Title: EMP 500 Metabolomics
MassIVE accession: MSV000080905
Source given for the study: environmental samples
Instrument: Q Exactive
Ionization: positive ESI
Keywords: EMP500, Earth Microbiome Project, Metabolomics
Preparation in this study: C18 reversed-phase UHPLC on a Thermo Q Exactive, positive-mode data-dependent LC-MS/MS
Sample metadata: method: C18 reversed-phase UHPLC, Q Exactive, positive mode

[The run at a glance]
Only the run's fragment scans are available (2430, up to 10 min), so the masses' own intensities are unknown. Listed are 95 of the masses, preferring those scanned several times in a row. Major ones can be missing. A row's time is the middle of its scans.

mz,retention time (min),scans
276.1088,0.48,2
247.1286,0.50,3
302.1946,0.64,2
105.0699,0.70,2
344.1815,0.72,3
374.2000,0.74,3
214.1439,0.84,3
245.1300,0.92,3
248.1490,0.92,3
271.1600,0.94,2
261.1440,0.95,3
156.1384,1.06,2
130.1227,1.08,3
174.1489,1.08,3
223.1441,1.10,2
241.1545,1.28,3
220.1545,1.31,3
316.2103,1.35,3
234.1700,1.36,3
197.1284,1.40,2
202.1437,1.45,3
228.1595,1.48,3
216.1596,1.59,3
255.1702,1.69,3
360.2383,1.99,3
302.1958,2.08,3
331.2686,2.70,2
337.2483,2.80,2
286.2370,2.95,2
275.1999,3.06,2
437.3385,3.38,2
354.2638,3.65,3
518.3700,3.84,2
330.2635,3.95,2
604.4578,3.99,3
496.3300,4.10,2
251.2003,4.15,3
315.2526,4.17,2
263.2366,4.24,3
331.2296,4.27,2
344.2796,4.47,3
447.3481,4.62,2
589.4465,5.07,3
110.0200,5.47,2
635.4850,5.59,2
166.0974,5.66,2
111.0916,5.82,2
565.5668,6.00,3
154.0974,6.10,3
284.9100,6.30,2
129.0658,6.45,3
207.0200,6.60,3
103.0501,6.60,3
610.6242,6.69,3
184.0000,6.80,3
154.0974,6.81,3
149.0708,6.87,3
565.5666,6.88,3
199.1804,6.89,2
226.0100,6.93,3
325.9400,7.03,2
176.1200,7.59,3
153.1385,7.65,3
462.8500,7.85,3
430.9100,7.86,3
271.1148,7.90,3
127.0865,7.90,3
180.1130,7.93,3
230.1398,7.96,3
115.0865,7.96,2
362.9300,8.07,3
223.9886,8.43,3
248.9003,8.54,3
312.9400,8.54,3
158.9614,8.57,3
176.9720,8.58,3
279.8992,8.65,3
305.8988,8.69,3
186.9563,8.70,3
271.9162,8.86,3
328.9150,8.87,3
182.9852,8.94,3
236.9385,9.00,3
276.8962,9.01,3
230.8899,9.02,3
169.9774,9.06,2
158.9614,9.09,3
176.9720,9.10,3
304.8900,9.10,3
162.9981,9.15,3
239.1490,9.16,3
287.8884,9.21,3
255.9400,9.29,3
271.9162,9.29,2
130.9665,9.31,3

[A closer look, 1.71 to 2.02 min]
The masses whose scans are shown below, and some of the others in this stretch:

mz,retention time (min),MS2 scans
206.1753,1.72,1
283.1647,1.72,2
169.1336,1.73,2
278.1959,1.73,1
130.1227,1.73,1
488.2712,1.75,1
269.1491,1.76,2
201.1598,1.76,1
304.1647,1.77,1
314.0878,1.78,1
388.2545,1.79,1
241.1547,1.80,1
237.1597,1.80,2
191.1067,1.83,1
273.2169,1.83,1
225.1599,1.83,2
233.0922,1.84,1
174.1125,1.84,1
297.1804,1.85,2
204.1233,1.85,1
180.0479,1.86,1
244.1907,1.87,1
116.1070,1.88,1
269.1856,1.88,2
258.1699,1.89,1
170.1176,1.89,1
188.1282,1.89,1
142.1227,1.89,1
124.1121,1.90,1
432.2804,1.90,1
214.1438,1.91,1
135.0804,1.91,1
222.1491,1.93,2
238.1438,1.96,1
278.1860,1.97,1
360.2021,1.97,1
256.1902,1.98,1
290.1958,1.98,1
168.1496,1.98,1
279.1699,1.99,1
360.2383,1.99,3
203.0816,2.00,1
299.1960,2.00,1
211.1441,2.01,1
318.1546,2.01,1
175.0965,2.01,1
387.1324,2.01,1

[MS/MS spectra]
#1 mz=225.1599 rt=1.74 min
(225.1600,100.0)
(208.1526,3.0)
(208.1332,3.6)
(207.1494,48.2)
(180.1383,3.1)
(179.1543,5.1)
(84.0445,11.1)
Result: Composition C12H21N2O2+; not identified further.
Peak assignments: 225.1600 C12H21N2O2+ precursor | 208.1332 C12H18NO2+ (NH3 lost) | 207.1494 C12H19N2O+ (H2O lost) | 180.1383 C11H18NO+ (CH3NO lost) | 179.1543 C11H19N2+ (CH2O2 lost) | 84.0445 C4H6NO+ (C8H15NO lost)

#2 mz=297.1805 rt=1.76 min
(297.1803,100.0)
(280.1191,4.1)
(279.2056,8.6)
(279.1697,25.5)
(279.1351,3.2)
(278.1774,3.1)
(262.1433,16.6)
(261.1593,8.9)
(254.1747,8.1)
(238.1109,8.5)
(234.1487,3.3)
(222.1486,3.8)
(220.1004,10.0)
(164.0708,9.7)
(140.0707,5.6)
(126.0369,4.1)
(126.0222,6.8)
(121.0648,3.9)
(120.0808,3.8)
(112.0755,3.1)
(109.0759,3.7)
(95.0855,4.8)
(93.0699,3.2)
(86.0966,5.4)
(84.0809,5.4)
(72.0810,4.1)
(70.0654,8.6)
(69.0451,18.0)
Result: Best ion formula, uncertain: C15H25N2O4+.
Peak assignments: 297.1803 C15H25N2O4+ precursor | 279.1697 C15H23N2O3+ (H2O lost) | 262.1433 C15H20NO3+ (H2O + NH3 lost) | 261.1593 C15H21N2O2+ (2 H2O lost) | 254.1747 C14H24NO3+ (HNCO lost) | 234.1487 C14H20NO2+ (CH5NO2 lost) | 222.1486 C13H20NO2+ (C2H5NO2 lost) | 164.0708 C9H10NO2+ (C6H15NO2 lost) | 140.0707 C7H10NO2+ (C8H15NO2 lost) | 121.0648 C8H9O+ (C7H16N2O3 lost) | 120.0808 C8H10N+ (C7H15NO4 lost) | 112.0755 C6H10NO+ (C9H15NO3 lost) | 109.0759 C6H9N2+ (C9H16O4 lost) | 95.0855 C7H11+ | 93.0699 C7H9+ | 86.0966 C5H12N+ | 84.0809 C5H10N+ | 72.0810 C4H10N+ | 70.0654 C4H8N+ | 69.0451 C3H5N2+

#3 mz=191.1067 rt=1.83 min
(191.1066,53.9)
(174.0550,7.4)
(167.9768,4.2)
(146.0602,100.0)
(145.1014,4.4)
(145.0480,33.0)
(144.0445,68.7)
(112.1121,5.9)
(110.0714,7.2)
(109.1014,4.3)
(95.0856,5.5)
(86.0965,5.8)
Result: Best ion formula, uncertain: C12H15O2+. Some main peaks are unassigned, so the spectrum may be mixed.

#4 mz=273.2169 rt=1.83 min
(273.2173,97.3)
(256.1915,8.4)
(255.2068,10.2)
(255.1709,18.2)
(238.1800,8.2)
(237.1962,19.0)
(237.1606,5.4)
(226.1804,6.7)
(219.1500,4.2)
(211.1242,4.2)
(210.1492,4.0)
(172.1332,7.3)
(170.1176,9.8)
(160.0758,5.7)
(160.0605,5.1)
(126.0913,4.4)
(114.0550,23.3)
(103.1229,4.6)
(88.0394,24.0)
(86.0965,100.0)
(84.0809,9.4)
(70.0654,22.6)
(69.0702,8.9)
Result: C14H29N2O3+; most likely C14H28N2O3 as [M+H]+. No structure assigned.
Ranked candidates for C14H28N2O3 [M+H]+: NCCCCCNC(=O)CCCCCCCC(=O)O (in silico): 0.20 | something else: 0.80
Peak assignments: 273.2173 C14H29N2O3+ precursor | 256.1915 C14H26NO3+ (NH3 lost) | 255.2068 C14H27N2O2+ (H2O lost) | 238.1800 C14H24NO2+ (H2O + NH3 lost) | 237.1962 C14H25N2O+ (2 H2O lost) | 226.1804 C13H24NO2+ (CH5NO lost) | 210.1492 C12H20NO2+ | 172.1332 C9H18NO2+ (C5H11NO lost) | 170.1176 C9H16NO2+ (C5H13NO lost) | 126.0913 C7H12NO+ (C7H17NO2 lost) | 114.0550 C5H8NO2+ (C9H21NO lost) | 103.1229 C5H15N2+ (C9H14O3 lost) | 88.0394 C3H6NO2+ (C11H23NO lost) | 86.0965 C5H12N+ (C9H17NO3 lost) | 84.0809 C5H10N+ (C9H19NO3 lost) | 70.0654 C4H8N+ | 69.0702 C5H9+

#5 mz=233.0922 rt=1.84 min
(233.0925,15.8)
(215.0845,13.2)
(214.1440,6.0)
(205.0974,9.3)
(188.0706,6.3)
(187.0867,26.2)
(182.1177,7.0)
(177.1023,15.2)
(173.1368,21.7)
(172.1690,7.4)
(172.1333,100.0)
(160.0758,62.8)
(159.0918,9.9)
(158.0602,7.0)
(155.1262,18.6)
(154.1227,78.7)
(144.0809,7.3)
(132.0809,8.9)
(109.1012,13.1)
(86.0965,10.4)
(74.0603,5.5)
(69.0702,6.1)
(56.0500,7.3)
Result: Best ion formula, uncertain: C12H13N2O3+. Some main peaks are unassigned, so the spectrum may be mixed.

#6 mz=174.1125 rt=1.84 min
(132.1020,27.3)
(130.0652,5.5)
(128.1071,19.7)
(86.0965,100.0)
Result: [M+H]+, C8H15NO3, CC(=O)NC(CC(C)C)C(=O)O, N-acetyl-l-leucine [level 2] Could also be N-Acetyl-D-allo-isoleucine (CCC(C)C(N=C(C)O)C(=O)O). Belongs to Organic acids and derivatives / Carboxylic acids and derivatives.
Peak assignments: 132.1020 C6H14NO2+ (C2H2O lost) | 128.1071 C7H14NO+ (CH2O2 lost) | 86.0965 C5H12N+ (C3H4O3 lost)

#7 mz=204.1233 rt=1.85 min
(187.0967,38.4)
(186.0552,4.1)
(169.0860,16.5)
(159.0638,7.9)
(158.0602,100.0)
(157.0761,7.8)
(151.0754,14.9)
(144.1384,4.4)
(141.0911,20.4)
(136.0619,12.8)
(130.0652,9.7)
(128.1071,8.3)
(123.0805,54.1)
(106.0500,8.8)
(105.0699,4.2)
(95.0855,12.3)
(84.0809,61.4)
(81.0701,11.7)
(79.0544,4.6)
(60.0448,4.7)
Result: Best ion formula, uncertain: C9H18NO4+.
Peak assignments: 187.0967 C9H15O4+ (NH3 lost) | 169.0860 C9H13O3+ (H2O + NH3 lost) | 151.0754 C9H11O2+ (2 H2O + NH3 lost) | 141.0911 C8H13O2+ (CH5NO2 lost) | 123.0805 C8H11O+ | 105.0699 C8H9+ | 95.0855 C7H11+ (C2H7NO4 lost) | 81.0701 C6H9+ (C3H9NO4 lost) | 79.0544 C6H7+

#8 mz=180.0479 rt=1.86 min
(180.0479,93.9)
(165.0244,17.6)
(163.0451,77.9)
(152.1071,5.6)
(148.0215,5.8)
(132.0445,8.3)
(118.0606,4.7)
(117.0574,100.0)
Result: C9H10NOS+; most likely C9H9NOS as [M+H]+. No structure assigned. Likely class: Indoles and derivatives.
Ranked candidates for C9H9NOS [M+H]+: 3-methylsulfinyl-1H-indole, CS(=O)c1c[nH]c2ccccc12: 0.20 | something else: 0.80
Peak assignments: 180.0479 C9H10NOS+ precursor | 165.0244 C8H7NOS+• | 163.0451 C9H9NS+• | 148.0215 C8H6NS+ (CH4O lost) | 132.0445 C8H6NO+ (CH4S lost) | 117.0574 C8H7N+•

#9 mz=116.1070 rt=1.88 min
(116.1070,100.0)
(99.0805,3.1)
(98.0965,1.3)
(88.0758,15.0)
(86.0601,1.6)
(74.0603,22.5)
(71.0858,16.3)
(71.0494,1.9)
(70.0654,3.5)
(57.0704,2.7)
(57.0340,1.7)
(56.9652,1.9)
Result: Composition C6H14NO+; not identified further. Likely class: Fatty Acyls.
Peak assignments: 116.1070 C6H14NO+ precursor | 99.0805 C6H11O+ (NH3 lost) | 98.0965 C6H12N+ (H2O lost) | 88.0758 C4H10NO+ (C2H4 lost) | 86.0601 C4H8NO+ (C2H6 lost) | 74.0603 C3H8NO+ (C3H6 lost) | 71.0858 C5H11+ (CH3NO lost) | 71.0494 C4H7O+ (C2H7N lost) | 70.0654 C4H8N+ (C2H6O lost) | 57.0704 C4H9+ (C2H5NO lost) | 57.0340 C3H5O+ (C3H9N lost)

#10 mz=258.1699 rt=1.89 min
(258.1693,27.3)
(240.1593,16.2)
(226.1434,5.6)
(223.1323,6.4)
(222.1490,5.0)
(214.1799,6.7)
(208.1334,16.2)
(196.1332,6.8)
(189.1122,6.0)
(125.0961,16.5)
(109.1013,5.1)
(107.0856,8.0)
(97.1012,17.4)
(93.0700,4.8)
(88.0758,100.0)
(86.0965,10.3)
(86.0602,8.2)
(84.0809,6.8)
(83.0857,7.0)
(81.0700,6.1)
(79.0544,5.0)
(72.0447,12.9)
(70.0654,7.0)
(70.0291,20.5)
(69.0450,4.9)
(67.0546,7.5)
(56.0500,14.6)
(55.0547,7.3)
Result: C13H24NO4+; most likely C13H23NO4 as [M+H]+. No structure assigned.
Ranked candidates for C13H23NO4 [M+H]+: O=C(O)CCCCCCCC(=O)N1CCOCC1 (in silico): 0.22 | something else: 0.78
Peak assignments: 258.1693 C13H24NO4+ precursor | 240.1593 C13H22NO3+ (H2O lost) | 226.1434 C12H20NO3+ (CH4O lost) | 223.1323 C13H19O3+ (H2O + NH3 lost) | 222.1490 C13H20NO2+ (2 H2O lost) | 214.1799 C12H24NO2+ (CO2 lost) | 208.1334 C12H18NO2+ | 196.1332 C11H18NO2+ (C2H6O2 lost) | 189.1122 C9H17O4+ (C4H7N lost) | 125.0961 C8H13O+ (C5H11NO3 lost) | 109.1013 C8H13+ (C5H11NO4 lost) | 107.0856 C8H11+ (C5H13NO4 lost) | 97.1012 C7H13+ (C6H11NO4 lost) | 93.0700 C7H9+ (C6H15NO4 lost) | 88.0758 C4H10NO+ (C9H14O3 lost) | 86.0965 C5H12N+ (C8H12O4 lost) | 86.0602 C4H8NO+ (C9H16O3 lost) | 84.0809 C5H10N+ (C8H14O4 lost) | 83.0857 C6H11+ (C7H13NO4 lost) | 81.0700 C6H9+ (C7H15NO4 lost) | 79.0544 C6H7+ (C7H17NO4 lost) | 72.0447 C3H6NO+ (C10H18O3 lost) | 70.0654 C4H8N+ (C9H16O4 lost) | 70.0291 C3H4NO+ (C10H20O3 lost) | 67.0546 C5H7+ (C8H17NO4 lost) | 56.0500 C3H6N+ | 55.0547 C4H7+

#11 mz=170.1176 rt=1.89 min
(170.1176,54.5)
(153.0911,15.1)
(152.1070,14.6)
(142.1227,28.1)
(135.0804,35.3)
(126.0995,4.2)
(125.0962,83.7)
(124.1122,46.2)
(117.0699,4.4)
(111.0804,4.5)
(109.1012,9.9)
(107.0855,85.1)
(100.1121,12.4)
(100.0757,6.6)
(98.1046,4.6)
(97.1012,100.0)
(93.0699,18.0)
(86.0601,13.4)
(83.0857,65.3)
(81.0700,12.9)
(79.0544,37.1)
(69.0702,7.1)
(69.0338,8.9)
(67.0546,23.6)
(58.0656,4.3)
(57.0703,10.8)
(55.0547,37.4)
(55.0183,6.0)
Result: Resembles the [M+H-H2O]+ spectrum of Azelaic acid (O=C(O)CCCCCCCC(=O)O, m/z 171.1016); the precursor differs by +HN -O. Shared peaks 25, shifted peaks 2. That gives C9H16NO2+. The link is tentative.
Peak assignments: 170.1176 C9H16NO2+ precursor | 153.0911 C9H13O2+ (NH3 lost) | 152.1070 C9H14NO+ (H2O lost) | 135.0804 C9H11O+ (H2O + NH3 lost) | 125.0962 C8H13O+ (CH3NO lost) | 124.1122 C8H14N+ (CH2O2 lost) | 111.0804 C7H11O+ (C2H5NO lost) | 107.0855 C8H11+ (CH5NO2 lost) | 100.1121 C6H14N+ (C3H2O2 lost) | 97.1012 C7H13+ (C2H3NO2 lost) | 93.0699 C7H9+ (C2H7NO2 lost) | 83.0857 C6H11+ (C3H5NO2 lost) | 81.0700 C6H9+ (C3H7NO2 lost) | 79.0544 C6H7+ (C3H9NO2 lost) | 69.0702 C5H9+ (C4H7NO2 lost) | 69.0338 C4H5O+ (C5H11NO lost) | 67.0546 C5H7+ (C4H9NO2 lost) | 58.0656 C3H8N+ (C6H8O2 lost) | 55.0547 C4H7+ (C5H9NO2 lost) | 55.0183 C3H3O+ (C6H13NO lost)

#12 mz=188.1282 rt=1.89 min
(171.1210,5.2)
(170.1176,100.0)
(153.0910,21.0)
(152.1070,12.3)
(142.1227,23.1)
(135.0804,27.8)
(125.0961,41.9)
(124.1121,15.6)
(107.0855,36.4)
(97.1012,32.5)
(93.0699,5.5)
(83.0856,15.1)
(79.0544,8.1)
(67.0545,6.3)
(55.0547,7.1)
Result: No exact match. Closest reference: Azelaic acid, O=C(O)CCCCCCCC(=O)O ([M+H]+ 189.1121), shifted by -0.9840 (+HN -O). (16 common, 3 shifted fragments) Ion C9H18NO3+, neutral C9H17NO3. Probably O replaced by NH (such as acid to amide); the site is not known. The scaffold is a hypothesis.
Peak assignments: 170.1176 C9H16NO2+ (H2O lost) | 153.0910 C9H13O2+ (H2O + NH3 lost) | 152.1070 C9H14NO+ (2 H2O lost) | 142.1227 C8H16NO+ (CH2O2 lost) | 135.0804 C9H11O+ (2 H2O + NH3 lost) | 125.0961 C8H13O+ (CH5NO2 lost) | 124.1121 C8H14N+ (CH2O2 + H2O lost) | 107.0855 C8H11+ | 97.1012 C7H13+ (C2H5NO3 lost) | 93.0699 C7H9+ | 83.0856 C6H11+ (C3H7NO3 lost) | 79.0544 C6H7+ | 67.0545 C5H7+ (C4H11NO3 lost) | 55.0547 C4H7+ (C5H11NO3 lost)

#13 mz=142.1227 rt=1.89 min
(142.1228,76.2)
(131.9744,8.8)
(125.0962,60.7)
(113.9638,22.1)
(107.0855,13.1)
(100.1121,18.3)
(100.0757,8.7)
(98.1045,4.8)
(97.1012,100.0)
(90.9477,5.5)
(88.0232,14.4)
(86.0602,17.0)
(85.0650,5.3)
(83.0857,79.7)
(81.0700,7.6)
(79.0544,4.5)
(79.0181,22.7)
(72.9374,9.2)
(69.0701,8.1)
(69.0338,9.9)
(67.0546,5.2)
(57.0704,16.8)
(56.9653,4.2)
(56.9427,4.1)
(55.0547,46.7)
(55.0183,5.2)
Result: Composition C8H16NO+; not identified further.
Peak assignments: 142.1228 C8H16NO+ precursor | 125.0962 C8H13O+ (NH3 lost) | 107.0855 C8H11+ (H2O + NH3 lost) | 100.1121 C6H14N+ (C2H2O lost) | 100.0757 C5H10NO+ (C3H6 lost) | 97.1012 C7H13+ (CH3NO lost) | 86.0602 C4H8NO+ (C4H8 lost) | 85.0650 C5H9O+ (C3H7N lost) | 83.0857 C6H11+ (C2H5NO lost) | 81.0700 C6H9+ (C2H7NO lost) | 79.0544 C6H7+ | 69.0701 C5H9+ (C3H7NO lost) | 69.0338 C4H5O+ (C4H11N lost) | 67.0546 C5H7+ (C3H9NO lost) | 57.0704 C4H9+ (C4H7NO lost) | 55.0547 C4H7+ (C4H9NO lost) | 55.0183 C3H3O+ (C5H13N lost)

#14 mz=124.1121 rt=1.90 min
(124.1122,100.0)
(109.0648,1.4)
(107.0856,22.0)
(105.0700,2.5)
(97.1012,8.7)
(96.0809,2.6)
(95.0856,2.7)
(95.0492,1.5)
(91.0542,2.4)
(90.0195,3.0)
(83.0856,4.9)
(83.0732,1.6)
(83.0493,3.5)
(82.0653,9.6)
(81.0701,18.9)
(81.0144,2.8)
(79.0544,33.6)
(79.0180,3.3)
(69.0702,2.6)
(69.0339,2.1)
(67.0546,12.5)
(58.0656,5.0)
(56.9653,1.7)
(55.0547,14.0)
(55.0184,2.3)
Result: Composition C8H14N+; not identified further.
Peak assignments: 124.1122 C8H14N+ precursor | 107.0856 C8H11+ (NH3 lost) | 97.1012 C7H13+ (HCN lost) | 96.0809 C6H10N+ (C2H4 lost) | 95.0856 C7H11+ (CH3N lost) | 83.0856 C6H11+ (C2H3N lost) | 82.0653 C5H8N+ (C3H6 lost) | 81.0701 C6H9+ (C2H5N lost) | 79.0544 C6H7+ (C2H7N lost) | 69.0702 C5H9+ (C3H5N lost) | 67.0546 C5H7+ (C3H7N lost) | 58.0656 C3H8N+ (C5H6 lost) | 55.0547 C4H7+ (C4H7N lost)

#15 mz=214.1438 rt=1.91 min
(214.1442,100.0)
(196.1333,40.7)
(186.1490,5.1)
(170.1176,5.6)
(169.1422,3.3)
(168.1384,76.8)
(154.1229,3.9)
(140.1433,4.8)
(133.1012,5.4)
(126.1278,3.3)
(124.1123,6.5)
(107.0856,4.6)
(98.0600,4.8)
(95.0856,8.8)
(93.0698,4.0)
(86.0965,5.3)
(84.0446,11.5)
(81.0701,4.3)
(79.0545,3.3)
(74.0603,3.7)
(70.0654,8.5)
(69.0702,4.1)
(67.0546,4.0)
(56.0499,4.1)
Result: Composition C11H20NO3+; not identified further.
Peak assignments: 214.1442 C11H20NO3+ precursor | 196.1333 C11H18NO2+ (H2O lost) | 186.1490 C10H20NO2+ (CO lost) | 170.1176 C9H16NO2+ (C2H4O lost) | 168.1384 C10H18NO+ (CH2O2 lost) | 154.1229 C9H16NO+ (C2H4O2 lost) | 140.1433 C9H18N+ (C2H2O3 lost) | 133.1012 C10H13+ | 126.1278 C8H16N+ (C3H4O3 lost) | 124.1123 C8H14N+ (C3H6O3 lost) | 107.0856 C8H11+ (C3H9NO3 lost) | 98.0600 C5H8NO+ (C6H12O2 lost) | 95.0856 C7H11+ (C4H9NO3 lost) | 93.0698 C7H9+ (C4H11NO3 lost) | 86.0965 C5H12N+ (C6H8O3 lost) | 84.0446 C4H6NO+ (C7H14O2 lost) | 81.0701 C6H9+ (C5H11NO3 lost) | 79.0545 C6H7+ (C5H13NO3 lost) | 74.0603 C3H8NO+ (C8H12O2 lost) | 70.0654 C4H8N+ (C7H12O3 lost) | 69.0702 C5H9+ (C6H11NO3 lost) | 67.0546 C5H7+ (C6H13NO3 lost) | 56.0499 C3H6N+ (C8H14O3 lost)

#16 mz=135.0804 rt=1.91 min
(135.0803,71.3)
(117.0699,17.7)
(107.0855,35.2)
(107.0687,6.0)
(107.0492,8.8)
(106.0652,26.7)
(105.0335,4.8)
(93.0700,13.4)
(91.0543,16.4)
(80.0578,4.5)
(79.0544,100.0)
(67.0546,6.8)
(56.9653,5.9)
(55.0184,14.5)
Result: Composition C9H11O+; not identified further.
Peak assignments: 135.0803 C9H11O+ precursor | 117.0699 C9H9+ (H2O lost) | 107.0855 C8H11+ (CO lost) | 107.0492 C7H7O+ (C2H4 lost) | 105.0335 C7H5O+ (C2H6 lost) | 93.0700 C7H9+ (C2H2O lost) | 91.0543 C7H7+ (C2H4O lost) | 79.0544 C6H7+ (C3H4O lost) | 67.0546 C5H7+ (C4H4O lost) | 55.0184 C3H3O+ (C6H8 lost)

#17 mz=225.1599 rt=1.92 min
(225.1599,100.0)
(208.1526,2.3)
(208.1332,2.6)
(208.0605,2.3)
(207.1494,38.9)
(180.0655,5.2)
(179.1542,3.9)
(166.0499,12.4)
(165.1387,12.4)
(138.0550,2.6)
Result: Composition C12H21N2O2+; not identified further.
Peak assignments: 225.1599 C12H21N2O2+ precursor | 208.1332 C12H18NO2+ (NH3 lost) | 207.1494 C12H19N2O+ (H2O lost) | 179.1542 C11H19N2+ (CH2O2 lost) | 165.1387 C10H17N2+ (C2H4O2 lost) | 138.0550 C7H8NO2+ (C5H13N lost)

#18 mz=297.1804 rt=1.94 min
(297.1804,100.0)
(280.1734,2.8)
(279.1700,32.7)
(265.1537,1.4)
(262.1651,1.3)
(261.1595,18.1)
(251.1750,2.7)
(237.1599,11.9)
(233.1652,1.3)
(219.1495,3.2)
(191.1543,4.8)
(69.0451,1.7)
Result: Composition C15H25N2O4+; not identified further.
Peak assignments: 297.1804 C15H25N2O4+ precursor | 279.1700 C15H23N2O3+ (H2O lost) | 265.1537 C14H21N2O3+ (CH4O lost) | 261.1595 C15H21N2O2+ (2 H2O lost) | 251.1750 C14H23N2O2+ (CH2O2 lost) | 237.1599 C13H21N2O2+ (C2H4O2 lost) | 233.1652 C14H21N2O+ (CH2O2 + H2O lost) | 219.1495 C13H19N2O+ (C2H6O3 lost) | 191.1543 C12H19N2+ (C3H6O4 lost) | 69.0451 C3H5N2+

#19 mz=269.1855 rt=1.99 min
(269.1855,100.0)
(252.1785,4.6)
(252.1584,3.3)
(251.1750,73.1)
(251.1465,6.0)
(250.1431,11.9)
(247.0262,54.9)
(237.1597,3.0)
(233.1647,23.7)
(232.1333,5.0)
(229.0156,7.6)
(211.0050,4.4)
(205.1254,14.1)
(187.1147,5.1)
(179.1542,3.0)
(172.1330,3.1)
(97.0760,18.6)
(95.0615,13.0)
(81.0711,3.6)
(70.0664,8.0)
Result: C14H25N2O3+; most likely C14H24N2O3 as [M+H]+. No structure assigned.
Peak assignments: 269.1855 C14H25N2O3+ precursor | 252.1584 C14H22NO3+ (NH3 lost) | 251.1750 C14H23N2O2+ (H2O lost) | 237.1597 C13H21N2O2+ (CH4O lost) | 233.1647 C14H21N2O+ (2 H2O lost) | 179.1542 C11H19N2+ (C3H6O3 lost) | 172.1330 C9H18NO2+ (C5H7NO lost) | 97.0760 C5H9N2+ (C9H16O3 lost)

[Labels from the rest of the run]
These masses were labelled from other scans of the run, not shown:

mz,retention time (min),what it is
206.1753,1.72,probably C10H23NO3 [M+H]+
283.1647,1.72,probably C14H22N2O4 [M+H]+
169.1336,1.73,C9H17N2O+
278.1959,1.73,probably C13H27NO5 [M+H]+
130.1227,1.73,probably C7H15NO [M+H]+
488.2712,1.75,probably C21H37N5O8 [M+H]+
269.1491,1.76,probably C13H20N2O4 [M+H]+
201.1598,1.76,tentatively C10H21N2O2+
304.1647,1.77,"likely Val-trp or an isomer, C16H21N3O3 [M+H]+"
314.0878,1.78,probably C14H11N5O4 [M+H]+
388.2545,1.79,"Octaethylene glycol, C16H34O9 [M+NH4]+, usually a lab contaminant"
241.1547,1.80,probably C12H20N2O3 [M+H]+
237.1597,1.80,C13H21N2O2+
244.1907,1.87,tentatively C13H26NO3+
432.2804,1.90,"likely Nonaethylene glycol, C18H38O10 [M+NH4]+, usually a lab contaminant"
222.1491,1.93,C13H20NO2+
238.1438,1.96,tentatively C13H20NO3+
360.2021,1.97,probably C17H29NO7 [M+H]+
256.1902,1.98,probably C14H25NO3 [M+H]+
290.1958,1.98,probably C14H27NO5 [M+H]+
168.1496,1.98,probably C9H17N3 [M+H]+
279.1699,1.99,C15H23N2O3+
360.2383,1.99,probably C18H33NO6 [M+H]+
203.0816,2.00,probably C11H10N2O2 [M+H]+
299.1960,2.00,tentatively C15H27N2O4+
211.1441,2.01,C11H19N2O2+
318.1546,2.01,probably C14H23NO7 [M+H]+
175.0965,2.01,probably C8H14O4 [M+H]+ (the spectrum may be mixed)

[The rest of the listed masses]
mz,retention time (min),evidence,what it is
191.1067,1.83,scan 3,tentatively C12H15O2+ (the spectrum may be mixed)
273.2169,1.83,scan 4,probably C14H28N2O3 [M+H]+
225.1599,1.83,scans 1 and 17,C12H21N2O2+
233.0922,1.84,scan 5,tentatively C12H13N2O3+ (the spectrum may be mixed)
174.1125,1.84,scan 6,"putatively N-acetyl-l-leucine or an isomer, C8H15NO3 [M+H]+"
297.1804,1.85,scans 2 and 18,tentatively C15H25N2O4+
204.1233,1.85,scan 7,tentatively C9H18NO4+
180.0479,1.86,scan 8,probably C9H9NOS [M+H]+
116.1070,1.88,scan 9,C6H14NO+
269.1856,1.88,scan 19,probably C14H24N2O3 [M+H]+
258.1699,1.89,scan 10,probably C13H23NO4 [M+H]+
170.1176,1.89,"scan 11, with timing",probably [M+H-H2O]+ of the molecule that gives 188.1282 (C9H17NO3)
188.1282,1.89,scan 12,probably C9H17NO3 [M+H]+
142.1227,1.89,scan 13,C8H16NO+
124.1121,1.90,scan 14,C8H14N+
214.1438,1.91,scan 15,C11H20NO3+
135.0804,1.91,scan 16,C9H11O+
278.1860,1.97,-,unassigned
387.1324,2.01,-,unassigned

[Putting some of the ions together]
- At 1.89 min, 2 masses probably come from one molecule, C9H17NO3: 188.1282 [M+H]+ and 170.1176 [M+H-H2O]+.